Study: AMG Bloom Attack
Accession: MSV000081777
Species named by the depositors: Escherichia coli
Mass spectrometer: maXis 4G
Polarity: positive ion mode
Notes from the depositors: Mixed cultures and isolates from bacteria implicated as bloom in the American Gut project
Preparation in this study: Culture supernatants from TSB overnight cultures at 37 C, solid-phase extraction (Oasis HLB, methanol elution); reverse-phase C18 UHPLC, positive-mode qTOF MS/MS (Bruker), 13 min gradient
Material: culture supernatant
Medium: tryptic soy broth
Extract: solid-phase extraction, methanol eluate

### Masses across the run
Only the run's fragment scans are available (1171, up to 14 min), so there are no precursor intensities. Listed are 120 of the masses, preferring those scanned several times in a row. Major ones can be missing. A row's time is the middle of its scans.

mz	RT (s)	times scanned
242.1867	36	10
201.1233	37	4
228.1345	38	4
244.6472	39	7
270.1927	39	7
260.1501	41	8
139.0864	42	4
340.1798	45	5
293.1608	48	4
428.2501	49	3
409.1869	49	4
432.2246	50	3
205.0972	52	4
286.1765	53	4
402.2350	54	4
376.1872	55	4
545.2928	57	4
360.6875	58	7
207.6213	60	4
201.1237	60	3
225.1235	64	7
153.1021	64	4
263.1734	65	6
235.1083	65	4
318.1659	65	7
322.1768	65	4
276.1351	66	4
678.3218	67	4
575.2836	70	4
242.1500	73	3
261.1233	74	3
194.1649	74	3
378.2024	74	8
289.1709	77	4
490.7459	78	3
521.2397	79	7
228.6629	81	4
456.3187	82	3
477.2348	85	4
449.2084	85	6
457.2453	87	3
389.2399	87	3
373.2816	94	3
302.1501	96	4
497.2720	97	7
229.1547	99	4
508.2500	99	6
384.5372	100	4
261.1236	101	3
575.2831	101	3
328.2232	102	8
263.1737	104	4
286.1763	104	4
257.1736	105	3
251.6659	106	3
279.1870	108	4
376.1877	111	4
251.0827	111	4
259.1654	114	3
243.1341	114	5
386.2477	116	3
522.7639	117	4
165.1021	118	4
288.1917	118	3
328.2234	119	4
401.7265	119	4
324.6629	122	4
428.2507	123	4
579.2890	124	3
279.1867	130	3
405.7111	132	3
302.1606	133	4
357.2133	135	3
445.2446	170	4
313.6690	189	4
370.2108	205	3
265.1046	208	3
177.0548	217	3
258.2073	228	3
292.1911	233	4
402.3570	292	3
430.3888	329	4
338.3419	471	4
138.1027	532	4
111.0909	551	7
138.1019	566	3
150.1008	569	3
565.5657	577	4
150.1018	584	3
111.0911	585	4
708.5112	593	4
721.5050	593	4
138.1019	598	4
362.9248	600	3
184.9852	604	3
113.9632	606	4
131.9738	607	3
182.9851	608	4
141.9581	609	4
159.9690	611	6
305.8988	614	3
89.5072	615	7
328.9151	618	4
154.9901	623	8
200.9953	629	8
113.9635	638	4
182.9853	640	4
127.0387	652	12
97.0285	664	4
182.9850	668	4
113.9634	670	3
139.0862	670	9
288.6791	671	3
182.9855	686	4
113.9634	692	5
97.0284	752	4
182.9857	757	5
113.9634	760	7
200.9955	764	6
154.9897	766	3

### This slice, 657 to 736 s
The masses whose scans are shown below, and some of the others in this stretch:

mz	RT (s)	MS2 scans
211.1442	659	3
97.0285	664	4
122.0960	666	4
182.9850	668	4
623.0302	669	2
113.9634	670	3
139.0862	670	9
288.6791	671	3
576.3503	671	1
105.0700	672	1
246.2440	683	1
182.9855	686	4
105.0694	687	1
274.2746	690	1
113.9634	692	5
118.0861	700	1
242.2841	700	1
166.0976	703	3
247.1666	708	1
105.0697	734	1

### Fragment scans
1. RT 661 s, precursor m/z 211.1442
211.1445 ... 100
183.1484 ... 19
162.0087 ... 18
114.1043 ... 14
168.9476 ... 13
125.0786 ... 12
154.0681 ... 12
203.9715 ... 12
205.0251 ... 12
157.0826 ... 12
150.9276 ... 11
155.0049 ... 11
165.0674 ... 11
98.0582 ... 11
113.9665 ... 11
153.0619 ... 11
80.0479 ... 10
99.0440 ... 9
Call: Tentative composition C11H19N2O2+.

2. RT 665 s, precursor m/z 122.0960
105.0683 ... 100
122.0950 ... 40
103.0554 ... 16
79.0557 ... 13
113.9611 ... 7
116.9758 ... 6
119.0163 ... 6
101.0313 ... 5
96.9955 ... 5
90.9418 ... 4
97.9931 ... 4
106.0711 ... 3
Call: Ion formula C8H12N+; adduct and structure open. (p = 0.98). Likely class: Benzene and substituted derivatives. A better scan would help confirm this.
Peaks:
122.0950 = C8H12N+ (precursor)
105.0683 = C8H9+ loss of NH3
79.0557 = C6H7+ loss of C2H5N

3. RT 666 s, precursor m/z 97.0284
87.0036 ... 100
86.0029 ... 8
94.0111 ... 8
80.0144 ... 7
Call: Tentative composition C5H5O2+. A better scan would help confirm this. Much of the strong signal is not assigned to this ion.

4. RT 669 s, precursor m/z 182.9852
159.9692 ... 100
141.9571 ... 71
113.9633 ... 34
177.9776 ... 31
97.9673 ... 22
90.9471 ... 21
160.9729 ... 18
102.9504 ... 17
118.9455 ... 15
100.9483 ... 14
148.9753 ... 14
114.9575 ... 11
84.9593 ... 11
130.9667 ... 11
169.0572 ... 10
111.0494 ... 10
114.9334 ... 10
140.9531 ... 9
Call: Likely inorganic or metal-containing ion. A better scan would help confirm this. (p = 0.78)

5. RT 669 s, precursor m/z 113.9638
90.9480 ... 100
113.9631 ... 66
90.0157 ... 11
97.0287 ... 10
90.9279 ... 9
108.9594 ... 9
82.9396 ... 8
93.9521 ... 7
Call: Probably not a sample metabolite as such: iron adduct ion, FeC2H4NO+. A better scan would help confirm this. (p = 0.94)

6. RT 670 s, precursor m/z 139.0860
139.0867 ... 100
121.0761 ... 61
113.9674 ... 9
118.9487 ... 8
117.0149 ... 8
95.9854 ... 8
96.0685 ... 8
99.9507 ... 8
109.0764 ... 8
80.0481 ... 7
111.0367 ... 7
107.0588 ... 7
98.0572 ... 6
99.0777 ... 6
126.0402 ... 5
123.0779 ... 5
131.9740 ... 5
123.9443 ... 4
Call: Ion C7H11N2O+, likely [M+H]+ of C7H10N2O; structure open. A better scan would help confirm this. (p = 0.82).
Peaks:
139.0867 = C7H11N2O+ (precursor)
121.0761 = C7H9N2+ loss of H2O
109.0764 = C6H9N2+ loss of CH2O
107.0588 = C6H7N2+ loss of CH4O
80.0481 = C5H6N+ loss of C2H5NO

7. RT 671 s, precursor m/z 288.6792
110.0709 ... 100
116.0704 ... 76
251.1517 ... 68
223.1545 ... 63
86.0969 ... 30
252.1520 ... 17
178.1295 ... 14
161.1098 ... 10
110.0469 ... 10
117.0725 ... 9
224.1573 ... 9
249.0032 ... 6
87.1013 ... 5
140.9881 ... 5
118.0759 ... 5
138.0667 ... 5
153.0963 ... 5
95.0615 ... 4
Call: Fragments with one fitting formula: 86.0969 C5H12N+.

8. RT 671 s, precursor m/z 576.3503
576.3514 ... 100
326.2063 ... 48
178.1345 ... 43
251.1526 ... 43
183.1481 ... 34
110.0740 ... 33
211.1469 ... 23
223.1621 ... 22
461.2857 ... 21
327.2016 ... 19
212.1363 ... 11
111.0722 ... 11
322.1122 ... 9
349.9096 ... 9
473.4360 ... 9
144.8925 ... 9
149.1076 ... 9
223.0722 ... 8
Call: Tentative composition C28H46N7O6+. (p = 0.60).
Candidates for C28H45N7O6 [M+H]+, with the chance of each:
CC(C)CC(NC(=O)C1CCCN1C(=O)C(CC(C)C)NC(=O)C(N)Cc1cnc[nH]1)C(=O)N1CCCC1C(=O)O 0.11
CC(C)CC(N)C(=O)NC(Cc1cnc[nH]1)C(=O)N1CCCC1C(=O)NC(CC(C)C)C(=O)N1CCCC1C(=O)O (in silico) 0.03
something else 0.86
Peaks:
576.3514 = C28H46N7O6+ (precursor)
327.2016 = C15H27N4O4+
322.1122 = C13H16N5O5+
251.1526 = C17H19N2+
212.1363 = C5H18N5O4+
211.1469 = C16H19+
183.1481 = C10H19N2O+
178.1345 = C10H16N3+
149.1076 = C9H13N2+

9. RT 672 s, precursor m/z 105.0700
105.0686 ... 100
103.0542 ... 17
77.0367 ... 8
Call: Ion formula C8H9+; adduct and structure open. A better scan would help confirm this.

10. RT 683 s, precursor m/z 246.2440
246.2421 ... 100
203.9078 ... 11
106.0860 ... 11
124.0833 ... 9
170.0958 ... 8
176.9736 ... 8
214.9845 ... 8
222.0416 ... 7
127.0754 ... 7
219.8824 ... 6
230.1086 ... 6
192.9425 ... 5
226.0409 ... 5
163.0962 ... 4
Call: Ion formula C14H32NO2+; adduct and structure open. A better scan would help confirm this.

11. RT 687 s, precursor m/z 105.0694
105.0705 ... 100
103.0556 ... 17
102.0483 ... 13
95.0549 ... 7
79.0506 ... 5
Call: Tentative composition C8H9+.

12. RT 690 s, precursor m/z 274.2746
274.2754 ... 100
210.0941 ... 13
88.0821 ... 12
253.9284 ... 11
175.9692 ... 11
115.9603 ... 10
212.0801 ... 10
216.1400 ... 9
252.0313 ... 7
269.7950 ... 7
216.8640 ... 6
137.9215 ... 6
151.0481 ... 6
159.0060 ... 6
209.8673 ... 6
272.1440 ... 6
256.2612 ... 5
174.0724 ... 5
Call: Ion formula C16H36NO2+; adduct and structure open. A better scan would help confirm this.

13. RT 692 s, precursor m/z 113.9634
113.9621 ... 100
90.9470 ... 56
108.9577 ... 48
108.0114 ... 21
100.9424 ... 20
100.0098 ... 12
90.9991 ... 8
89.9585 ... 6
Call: Likely inorganic or metal-containing ion. (p = 0.80)

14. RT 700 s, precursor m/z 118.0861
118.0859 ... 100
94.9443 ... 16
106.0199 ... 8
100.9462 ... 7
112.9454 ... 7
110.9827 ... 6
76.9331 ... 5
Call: Ion formula C5H12NO2+; adduct and structure open. A better scan would help confirm this.

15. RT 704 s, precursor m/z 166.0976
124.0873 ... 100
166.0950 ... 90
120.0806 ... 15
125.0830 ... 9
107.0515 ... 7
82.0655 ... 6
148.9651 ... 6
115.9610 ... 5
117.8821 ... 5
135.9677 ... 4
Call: Mass differences fit C2H2O to 124.0873. Fragments with one fitting formula: 82.0655 C5H8N+. Tentative formulas, best first: C8H12N3O+ 0.42.

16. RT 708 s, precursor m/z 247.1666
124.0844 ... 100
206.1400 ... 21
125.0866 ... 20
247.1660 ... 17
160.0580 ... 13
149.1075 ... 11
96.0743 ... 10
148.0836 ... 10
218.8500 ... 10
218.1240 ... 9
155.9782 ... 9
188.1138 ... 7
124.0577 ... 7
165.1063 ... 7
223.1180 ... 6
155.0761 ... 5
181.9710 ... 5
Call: Ion formula C12H19N6+; adduct and structure open. A better scan would help confirm this. Much of the strong signal is not assigned to this ion.

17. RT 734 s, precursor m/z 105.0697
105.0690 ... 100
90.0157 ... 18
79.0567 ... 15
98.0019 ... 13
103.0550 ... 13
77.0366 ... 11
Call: Ion formula C8H9+; adduct and structure open.

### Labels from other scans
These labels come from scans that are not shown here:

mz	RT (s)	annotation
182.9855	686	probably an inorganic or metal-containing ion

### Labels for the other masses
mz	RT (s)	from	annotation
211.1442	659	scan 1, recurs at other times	tentatively C11H19N2O2+ (perhaps background, or a peak's tail)
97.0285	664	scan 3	tentatively C5H5O2+ (the spectrum may be mixed)
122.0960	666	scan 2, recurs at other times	probably C8H12N+ (perhaps background, or a peak's tail)
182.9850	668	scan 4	probably an inorganic or metal-containing ion
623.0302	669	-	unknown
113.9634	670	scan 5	probably an iron adduct ion
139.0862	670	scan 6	probably C7H10N2O [M+H]+
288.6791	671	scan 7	unknown
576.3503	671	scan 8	tentatively C28H46N7O6+
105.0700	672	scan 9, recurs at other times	probably C8H9+ (perhaps background, or a peak's tail)
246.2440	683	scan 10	probably C14H32NO2+
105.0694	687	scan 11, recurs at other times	tentatively C8H9+ (perhaps background, or a peak's tail)
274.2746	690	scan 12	probably C16H36NO2+
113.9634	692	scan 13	probably an inorganic or metal-containing ion
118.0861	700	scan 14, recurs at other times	probably C5H12NO2+ (perhaps background, or a peak's tail)
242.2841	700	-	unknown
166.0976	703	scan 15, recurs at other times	unknown (perhaps background, or a peak's tail)
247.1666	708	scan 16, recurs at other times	probably C12H19N6+ (the spectrum may be mixed) (perhaps background, or a peak's tail)
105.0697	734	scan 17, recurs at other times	probably C8H9+ (perhaps background, or a peak's tail)